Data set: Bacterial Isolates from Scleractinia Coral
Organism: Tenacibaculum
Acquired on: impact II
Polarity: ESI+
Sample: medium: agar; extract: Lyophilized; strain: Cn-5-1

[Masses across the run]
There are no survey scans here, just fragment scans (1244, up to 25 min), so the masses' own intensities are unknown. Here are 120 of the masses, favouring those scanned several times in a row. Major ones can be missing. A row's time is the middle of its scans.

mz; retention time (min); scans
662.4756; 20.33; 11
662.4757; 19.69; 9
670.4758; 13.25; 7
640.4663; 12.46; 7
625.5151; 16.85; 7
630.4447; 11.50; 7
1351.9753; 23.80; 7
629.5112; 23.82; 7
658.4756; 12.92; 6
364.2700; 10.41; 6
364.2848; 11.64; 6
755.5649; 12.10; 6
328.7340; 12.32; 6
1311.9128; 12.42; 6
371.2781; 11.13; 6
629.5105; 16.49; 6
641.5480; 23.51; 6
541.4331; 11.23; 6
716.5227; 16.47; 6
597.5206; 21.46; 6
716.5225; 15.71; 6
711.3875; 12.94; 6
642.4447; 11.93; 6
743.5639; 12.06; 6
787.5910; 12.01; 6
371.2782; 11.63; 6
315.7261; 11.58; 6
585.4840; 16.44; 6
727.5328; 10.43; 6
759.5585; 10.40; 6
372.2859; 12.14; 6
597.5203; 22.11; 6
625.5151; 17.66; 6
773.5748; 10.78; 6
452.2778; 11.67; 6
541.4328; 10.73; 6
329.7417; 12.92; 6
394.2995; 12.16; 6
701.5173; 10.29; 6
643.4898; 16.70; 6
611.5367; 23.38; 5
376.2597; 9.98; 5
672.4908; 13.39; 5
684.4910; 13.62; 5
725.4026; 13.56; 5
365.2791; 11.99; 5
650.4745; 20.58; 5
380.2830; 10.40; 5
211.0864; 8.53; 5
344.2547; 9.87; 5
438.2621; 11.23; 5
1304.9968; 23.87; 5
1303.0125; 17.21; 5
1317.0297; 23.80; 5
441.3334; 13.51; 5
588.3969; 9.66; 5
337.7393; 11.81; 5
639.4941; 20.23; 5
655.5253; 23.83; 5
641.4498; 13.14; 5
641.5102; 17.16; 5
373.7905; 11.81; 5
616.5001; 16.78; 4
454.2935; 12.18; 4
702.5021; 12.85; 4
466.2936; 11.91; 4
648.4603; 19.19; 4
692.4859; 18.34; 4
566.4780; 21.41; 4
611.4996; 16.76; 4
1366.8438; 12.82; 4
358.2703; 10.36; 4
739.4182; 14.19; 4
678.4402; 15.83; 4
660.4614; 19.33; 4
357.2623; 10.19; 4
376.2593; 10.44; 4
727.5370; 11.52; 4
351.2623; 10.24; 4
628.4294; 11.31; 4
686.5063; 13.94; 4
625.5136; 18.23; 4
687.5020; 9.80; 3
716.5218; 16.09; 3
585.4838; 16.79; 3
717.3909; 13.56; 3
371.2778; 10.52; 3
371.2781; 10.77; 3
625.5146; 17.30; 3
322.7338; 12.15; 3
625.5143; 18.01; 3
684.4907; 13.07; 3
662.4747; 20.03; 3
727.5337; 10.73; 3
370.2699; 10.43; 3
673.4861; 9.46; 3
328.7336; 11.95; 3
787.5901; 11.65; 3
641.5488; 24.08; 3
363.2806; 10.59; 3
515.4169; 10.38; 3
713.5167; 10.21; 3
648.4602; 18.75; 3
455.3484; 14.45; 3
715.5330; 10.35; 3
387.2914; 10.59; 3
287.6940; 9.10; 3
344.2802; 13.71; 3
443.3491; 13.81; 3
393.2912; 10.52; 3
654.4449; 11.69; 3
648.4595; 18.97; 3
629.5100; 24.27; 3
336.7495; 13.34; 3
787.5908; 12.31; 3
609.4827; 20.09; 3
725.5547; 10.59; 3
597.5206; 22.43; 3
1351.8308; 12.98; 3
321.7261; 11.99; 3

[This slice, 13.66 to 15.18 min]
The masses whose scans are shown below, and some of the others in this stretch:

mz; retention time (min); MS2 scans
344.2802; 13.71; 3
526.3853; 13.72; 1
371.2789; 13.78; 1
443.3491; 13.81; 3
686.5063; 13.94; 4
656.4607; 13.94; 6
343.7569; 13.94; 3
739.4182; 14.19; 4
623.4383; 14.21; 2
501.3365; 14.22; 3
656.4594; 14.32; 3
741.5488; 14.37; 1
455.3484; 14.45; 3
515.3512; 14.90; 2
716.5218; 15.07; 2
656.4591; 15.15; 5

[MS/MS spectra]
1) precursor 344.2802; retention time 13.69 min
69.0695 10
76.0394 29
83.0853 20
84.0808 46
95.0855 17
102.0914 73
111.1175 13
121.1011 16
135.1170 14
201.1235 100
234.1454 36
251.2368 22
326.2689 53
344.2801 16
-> Ion formula C19H38NO4+; adduct and structure open. (p = 0.99) Likely class: Carboxylic acids and derivatives.

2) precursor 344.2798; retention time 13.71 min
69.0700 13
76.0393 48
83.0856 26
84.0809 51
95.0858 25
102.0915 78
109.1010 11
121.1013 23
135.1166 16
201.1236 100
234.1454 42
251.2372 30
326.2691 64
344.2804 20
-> Ion formula C19H38NO4+; adduct and structure open. (p = 0.99) Likely class: Carboxylic acids and derivatives.

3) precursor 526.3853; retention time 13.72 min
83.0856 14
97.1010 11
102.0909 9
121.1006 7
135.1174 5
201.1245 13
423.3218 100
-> Tentative formulas, best first: C28H52N3O6+ 0.26. By mass alone: 135.1174 C10H15+, 121.1006 C9H13+, 97.1010 C7H13+, 83.0856 C6H11+.

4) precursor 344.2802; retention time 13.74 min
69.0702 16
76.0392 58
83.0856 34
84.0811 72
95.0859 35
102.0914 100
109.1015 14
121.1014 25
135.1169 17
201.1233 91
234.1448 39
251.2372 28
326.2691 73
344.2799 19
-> Ion formula C19H38NO4+; adduct and structure open. (p = 0.99)

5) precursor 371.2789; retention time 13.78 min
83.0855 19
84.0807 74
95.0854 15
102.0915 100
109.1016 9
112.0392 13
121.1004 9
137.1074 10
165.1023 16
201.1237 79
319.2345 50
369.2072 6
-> By mass alone: 137.1074 C8H13N2+, 112.0392 C5H6NO2+, 95.0854 C7H11+, 84.0807 C5H10N+, 83.0855 C6H11+.

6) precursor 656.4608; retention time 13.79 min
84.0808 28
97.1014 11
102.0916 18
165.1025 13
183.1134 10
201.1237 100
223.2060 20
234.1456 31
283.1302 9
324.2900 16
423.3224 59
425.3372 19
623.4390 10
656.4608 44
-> Likely formula C33H61N5O8 ([M+H]+, ion C33H62N5O8+). (p = 0.78).
Ranked candidates for C33H61N5O8 [M+H]+:
CC(C)CCCCCCCCCC=CC(=O)N(O)CCCCCNC(=O)CCC(=O)N(O)CCCCCNC(=O)CCC(=O)NO (0.44)
not listed (0.56)

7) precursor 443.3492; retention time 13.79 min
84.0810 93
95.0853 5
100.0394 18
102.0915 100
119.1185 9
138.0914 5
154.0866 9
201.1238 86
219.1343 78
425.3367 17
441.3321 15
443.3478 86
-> Likely formula C24H46N2O5 ([M+H]+, ion C24H47N2O5+). (p = 0.72)

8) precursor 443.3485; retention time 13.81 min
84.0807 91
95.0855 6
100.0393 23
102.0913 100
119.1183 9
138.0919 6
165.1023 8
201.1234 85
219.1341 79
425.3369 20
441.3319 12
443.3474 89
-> Likely formula C24H46N2O5 ([M+H]+, ion C24H47N2O5+). (p = 0.72)

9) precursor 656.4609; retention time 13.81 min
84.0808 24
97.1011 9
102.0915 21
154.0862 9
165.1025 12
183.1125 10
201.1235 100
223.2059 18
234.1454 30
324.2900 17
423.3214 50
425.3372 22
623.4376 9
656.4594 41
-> Likely formula C33H61N5O8 ([M+H]+, ion C33H62N5O8+). (p = 0.78).
Ranked candidates for C33H61N5O8 [M+H]+:
CC(C)CCCCCCCCCC=CC(=O)N(O)CCCCCNC(=O)CCC(=O)N(O)CCCCCNC(=O)CCC(=O)NO (0.44)
not listed (0.56)

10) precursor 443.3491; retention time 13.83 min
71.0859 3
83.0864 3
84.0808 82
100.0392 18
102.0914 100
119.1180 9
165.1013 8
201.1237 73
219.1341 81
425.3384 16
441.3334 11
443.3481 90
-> Likely formula C24H46N2O5 ([M+H]+, ion C24H47N2O5+). (p = 0.72)

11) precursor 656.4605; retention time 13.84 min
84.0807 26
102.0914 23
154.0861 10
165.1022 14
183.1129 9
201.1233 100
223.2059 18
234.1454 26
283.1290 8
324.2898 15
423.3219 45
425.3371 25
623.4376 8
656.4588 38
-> Likely formula C33H61N5O8 ([M+H]+, ion C33H62N5O8+). (p = 0.78).
Ranked candidates for C33H61N5O8 [M+H]+:
CC(C)CCCCCCCCCC=CC(=O)N(O)CCCCCNC(=O)CCC(=O)N(O)CCCCCNC(=O)CCC(=O)NO (0.44)
not listed (0.56)

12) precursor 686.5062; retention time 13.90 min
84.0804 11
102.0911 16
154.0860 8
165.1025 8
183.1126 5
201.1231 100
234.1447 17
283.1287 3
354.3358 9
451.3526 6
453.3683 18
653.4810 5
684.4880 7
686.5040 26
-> Likely formula C35H67N5O8 ([M+H]+, ion C35H68N5O8+). (p = 0.86). Likely class: Fatty Acyls.
Ranked candidates for C35H67N5O8 [M+H]+:
CCCCCCCCCCCCCCCCC(=O)N(O)CCCCCNC(=O)CCC(=O)N(O)CCCCCNC(=O)CCC(=O)NO (in silico) (0.09)
CC(C)CCCCCCCCCCCCCC(=O)N(O)CCCCCNC(=O)CCC(=O)N(O)CCCCCNC(=O)CCC(=O)NO (in silico) (0.05)
not listed (0.86)

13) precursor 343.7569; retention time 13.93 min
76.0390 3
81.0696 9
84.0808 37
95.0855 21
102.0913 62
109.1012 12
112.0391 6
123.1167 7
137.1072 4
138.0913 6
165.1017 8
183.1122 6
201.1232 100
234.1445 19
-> By mass alone: 123.1167 C9H15+, 109.1012 C8H13+, 95.0855 C7H11+, 84.0808 C5H10N+, 81.0696 C6H9+.

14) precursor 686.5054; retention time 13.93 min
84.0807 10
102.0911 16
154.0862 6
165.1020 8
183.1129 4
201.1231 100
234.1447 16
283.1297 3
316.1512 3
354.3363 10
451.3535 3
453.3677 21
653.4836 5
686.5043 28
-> Likely formula C35H67N5O8 ([M+H]+, ion C35H68N5O8+). (p = 0.86). Likely class: Fatty Acyls.
Ranked candidates for C35H67N5O8 [M+H]+:
CCCCCCCCCCCCCCCCC(=O)N(O)CCCCCNC(=O)CCC(=O)N(O)CCCCCNC(=O)CCC(=O)NO (in silico) (0.09)
CC(C)CCCCCCCCCCCCCC(=O)N(O)CCCCCNC(=O)CCC(=O)N(O)CCCCCNC(=O)CCC(=O)NO (in silico) (0.05)
not listed (0.86)

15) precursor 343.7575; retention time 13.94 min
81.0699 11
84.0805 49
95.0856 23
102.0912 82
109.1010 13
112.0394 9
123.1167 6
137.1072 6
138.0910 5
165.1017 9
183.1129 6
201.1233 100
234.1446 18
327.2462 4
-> By mass alone: 112.0394 C5H6NO2+, 109.1010 C8H13+, 95.0856 C7H11+, 84.0805 C5H10N+, 81.0699 C6H9+.

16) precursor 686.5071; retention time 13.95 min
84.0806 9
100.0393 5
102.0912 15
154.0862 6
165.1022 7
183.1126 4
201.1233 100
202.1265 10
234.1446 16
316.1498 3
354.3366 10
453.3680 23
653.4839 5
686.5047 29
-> Likely formula C35H67N5O8 ([M+H]+, ion C35H68N5O8+). (p = 0.86). Likely class: Fatty Acyls.
Ranked candidates for C35H67N5O8 [M+H]+:
CCCCCCCCCCCCCCCCC(=O)N(O)CCCCCNC(=O)CCC(=O)N(O)CCCCCNC(=O)CCC(=O)NO (in silico) (0.09)
CC(C)CCCCCCCCCCCCCC(=O)N(O)CCCCCNC(=O)CCC(=O)N(O)CCCCCNC(=O)CCC(=O)NO (in silico) (0.05)
not listed (0.86)

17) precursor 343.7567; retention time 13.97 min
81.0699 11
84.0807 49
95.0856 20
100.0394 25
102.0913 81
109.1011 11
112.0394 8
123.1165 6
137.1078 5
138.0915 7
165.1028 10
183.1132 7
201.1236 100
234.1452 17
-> By mass alone: 109.1011 C8H13+, 100.0394 C4H6NO2+, 95.0856 C7H11+, 84.0807 C5H10N+, 81.0699 C6H9+.

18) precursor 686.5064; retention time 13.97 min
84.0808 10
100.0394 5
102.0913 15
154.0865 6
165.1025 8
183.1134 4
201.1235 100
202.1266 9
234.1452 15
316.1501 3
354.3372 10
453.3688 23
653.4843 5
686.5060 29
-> Likely formula C35H67N5O8 ([M+H]+, ion C35H68N5O8+). (p = 0.86). Likely class: Fatty Acyls.
Ranked candidates for C35H67N5O8 [M+H]+:
CCCCCCCCCCCCCCCCC(=O)N(O)CCCCCNC(=O)CCC(=O)N(O)CCCCCNC(=O)CCC(=O)NO (in silico) (0.09)
CC(C)CCCCCCCCCCCCCC(=O)N(O)CCCCCNC(=O)CCC(=O)N(O)CCCCCNC(=O)CCC(=O)NO (in silico) (0.05)
not listed (0.86)

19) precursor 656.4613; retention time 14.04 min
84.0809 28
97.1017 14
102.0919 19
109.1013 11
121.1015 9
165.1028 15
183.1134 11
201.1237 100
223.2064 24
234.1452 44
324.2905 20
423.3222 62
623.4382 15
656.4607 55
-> Likely formula C33H61N5O8 ([M+H]+, ion C33H62N5O8+). (p = 0.78).
Ranked candidates for C33H61N5O8 [M+H]+:
CC(C)CCCCCCCCCC=CC(=O)N(O)CCCCCNC(=O)CCC(=O)N(O)CCCCCNC(=O)CCC(=O)NO (0.44)
not listed (0.56)

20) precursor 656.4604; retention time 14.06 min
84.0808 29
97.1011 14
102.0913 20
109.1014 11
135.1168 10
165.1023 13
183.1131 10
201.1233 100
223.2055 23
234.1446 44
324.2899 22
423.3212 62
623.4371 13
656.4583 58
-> Likely formula C33H61N5O8 ([M+H]+, ion C33H62N5O8+). (p = 0.78).
Ranked candidates for C33H61N5O8 [M+H]+:
CC(C)CCCCCCCCCC=CC(=O)N(O)CCCCCNC(=O)CCC(=O)N(O)CCCCCNC(=O)CCC(=O)NO (0.44)
not listed (0.56)

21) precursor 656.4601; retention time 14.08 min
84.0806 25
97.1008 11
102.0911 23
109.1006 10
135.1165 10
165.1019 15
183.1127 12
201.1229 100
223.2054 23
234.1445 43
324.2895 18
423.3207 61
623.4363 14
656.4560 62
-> Likely formula C33H61N5O8 ([M+H]+, ion C33H62N5O8+). (p = 0.78).
Ranked candidates for C33H61N5O8 [M+H]+:
CC(C)CCCCCCCCCC=CC(=O)N(O)CCCCCNC(=O)CCC(=O)N(O)CCCCCNC(=O)CCC(=O)NO (0.44)
not listed (0.56)

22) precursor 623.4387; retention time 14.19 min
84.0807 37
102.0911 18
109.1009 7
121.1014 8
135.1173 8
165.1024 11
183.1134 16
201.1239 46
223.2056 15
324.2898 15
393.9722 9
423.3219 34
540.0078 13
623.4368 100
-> By mass alone: 135.1173 C10H15+, 121.1014 C9H13+, 109.1009 C8H13+, 84.0807 C5H10N+.

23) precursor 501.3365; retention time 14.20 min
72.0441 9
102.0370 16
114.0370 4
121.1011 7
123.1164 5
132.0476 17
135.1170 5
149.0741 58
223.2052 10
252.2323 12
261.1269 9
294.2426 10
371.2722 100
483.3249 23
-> Likely formula C26H48N2O5S ([M+H]+, ion C26H49N2O5S+). (p = 0.98).
Ranked candidates for C26H48N2O5S [M+H]+:
CCCCCC=CCCCCCCCC(=O)SCCNC(=O)CCNC(=O)C(O)C(C)(C)CO (in silico) (0.10)
not listed (0.90)

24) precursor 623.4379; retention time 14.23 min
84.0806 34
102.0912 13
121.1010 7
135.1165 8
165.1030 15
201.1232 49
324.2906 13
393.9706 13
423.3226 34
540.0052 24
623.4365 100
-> By mass alone: 135.1165 C10H15+, 121.1010 C9H13+, 84.0806 C5H10N+.

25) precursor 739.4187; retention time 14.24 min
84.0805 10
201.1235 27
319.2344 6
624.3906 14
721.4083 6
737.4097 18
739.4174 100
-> Losses from the precursor: H2O to 721.4083. By mass alone: 84.0805 C5H10N+.

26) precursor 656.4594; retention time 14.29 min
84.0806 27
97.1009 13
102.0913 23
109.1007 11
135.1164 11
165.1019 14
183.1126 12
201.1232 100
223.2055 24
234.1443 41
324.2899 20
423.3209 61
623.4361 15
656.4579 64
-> Likely formula C33H61N5O8 ([M+H]+, ion C33H62N5O8+). (p = 0.78).
Ranked candidates for C33H61N5O8 [M+H]+:
CC(C)CCCCCCCCCC=CC(=O)N(O)CCCCCNC(=O)CCC(=O)N(O)CCCCCNC(=O)CCC(=O)NO (0.44)
not listed (0.56)

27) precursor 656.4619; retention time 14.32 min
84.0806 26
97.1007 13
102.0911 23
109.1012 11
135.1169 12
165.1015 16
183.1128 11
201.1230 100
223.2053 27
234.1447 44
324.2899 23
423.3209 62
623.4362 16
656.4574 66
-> Likely formula C33H61N5O8 ([M+H]+, ion C33H62N5O8+). (p = 0.78).
Ranked candidates for C33H61N5O8 [M+H]+:
CC(C)CCCCCCCCCC=CC(=O)N(O)CCCCCNC(=O)CCC(=O)N(O)CCCCCNC(=O)CCC(=O)NO (0.44)
not listed (0.56)

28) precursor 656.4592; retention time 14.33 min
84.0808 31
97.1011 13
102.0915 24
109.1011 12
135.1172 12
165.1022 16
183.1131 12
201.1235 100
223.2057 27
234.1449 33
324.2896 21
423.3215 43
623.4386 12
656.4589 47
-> Likely formula C33H61N5O8 ([M+H]+, ion C33H62N5O8+). (p = 0.78).
Ranked candidates for C33H61N5O8 [M+H]+:
CC(C)CCCCCCCCCC=CC(=O)N(O)CCCCCNC(=O)CCC(=O)N(O)CCCCCNC(=O)CCC(=O)NO (0.44)
not listed (0.56)

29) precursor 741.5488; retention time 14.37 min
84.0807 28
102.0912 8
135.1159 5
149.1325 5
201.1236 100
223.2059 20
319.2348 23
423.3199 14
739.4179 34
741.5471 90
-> By mass alone: 149.1325 C11H17+, 84.0807 C5H10N+.

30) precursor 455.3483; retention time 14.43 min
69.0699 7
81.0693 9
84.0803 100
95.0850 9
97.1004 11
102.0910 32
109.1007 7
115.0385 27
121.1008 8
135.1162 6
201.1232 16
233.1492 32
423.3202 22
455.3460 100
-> Likely formula C25H46N2O5 ([M+H]+, ion C25H47N2O5+). (p = 0.75)

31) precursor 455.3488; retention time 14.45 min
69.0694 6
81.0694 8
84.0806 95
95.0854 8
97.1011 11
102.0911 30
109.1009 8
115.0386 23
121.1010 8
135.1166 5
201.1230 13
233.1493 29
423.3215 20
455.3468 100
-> Likely formula C25H46N2O5 ([M+H]+, ion C25H47N2O5+). (p = 0.75)

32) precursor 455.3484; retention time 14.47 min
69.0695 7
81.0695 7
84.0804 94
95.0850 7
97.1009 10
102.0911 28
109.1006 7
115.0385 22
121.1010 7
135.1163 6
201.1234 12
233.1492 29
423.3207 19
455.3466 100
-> Likely formula C25H46N2O5 ([M+H]+, ion C25H47N2O5+). (p = 0.75)

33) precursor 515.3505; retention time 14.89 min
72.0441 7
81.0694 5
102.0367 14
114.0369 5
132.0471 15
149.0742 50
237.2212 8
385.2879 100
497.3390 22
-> Likely formula C27H50N2O5S ([M+H]+, ion C27H51N2O5S+). (p = 0.86). Likely class: Fatty Acyls.
Ranked candidates for C27H50N2O5S [M+H]+:
CCCCCCC=CCCCCCCCC(=O)SCCNC(=O)CCNC(=O)C(O)C(C)(C)CO (in silico) (0.17)
not listed (0.83)

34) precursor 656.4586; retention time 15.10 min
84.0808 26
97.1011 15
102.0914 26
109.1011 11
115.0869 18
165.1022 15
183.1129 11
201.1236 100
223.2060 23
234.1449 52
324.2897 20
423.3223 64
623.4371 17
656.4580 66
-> Likely formula C33H61N5O8 ([M+H]+, ion C33H62N5O8+). (p = 0.78).
Ranked candidates for C33H61N5O8 [M+H]+:
CC(C)CCCCCCCCCC=CC(=O)N(O)CCCCCNC(=O)CCC(=O)N(O)CCCCCNC(=O)CCC(=O)NO (0.44)
not listed (0.56)

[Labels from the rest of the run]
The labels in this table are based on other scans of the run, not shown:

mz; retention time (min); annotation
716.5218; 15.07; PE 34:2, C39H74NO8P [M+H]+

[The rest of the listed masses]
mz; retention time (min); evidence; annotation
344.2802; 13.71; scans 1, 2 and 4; C19H38NO4+
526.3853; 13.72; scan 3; unlabelled
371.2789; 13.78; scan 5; unlabelled
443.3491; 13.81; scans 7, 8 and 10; probably C24H46N2O5 [M+H]+
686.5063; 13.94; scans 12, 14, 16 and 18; probably C35H67N5O8 [M+H]+
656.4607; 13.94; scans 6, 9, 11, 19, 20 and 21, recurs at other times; probably C33H61N5O8 [M+H]+ (perhaps background, or a peak's tail)
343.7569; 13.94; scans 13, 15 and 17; unlabelled
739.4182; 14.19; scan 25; unlabelled
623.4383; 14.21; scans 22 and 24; unlabelled
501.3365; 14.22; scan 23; probably C26H48N2O5S [M+H]+
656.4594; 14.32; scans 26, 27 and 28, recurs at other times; probably C33H61N5O8 [M+H]+ (perhaps background, or a peak's tail)
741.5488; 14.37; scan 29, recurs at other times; unlabelled (perhaps background, or a peak's tail)
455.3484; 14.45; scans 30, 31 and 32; probably C25H46N2O5 [M+H]+
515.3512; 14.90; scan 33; probably C27H50N2O5S [M+H]+
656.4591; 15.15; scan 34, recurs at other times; probably C33H61N5O8 [M+H]+ (perhaps background, or a peak's tail)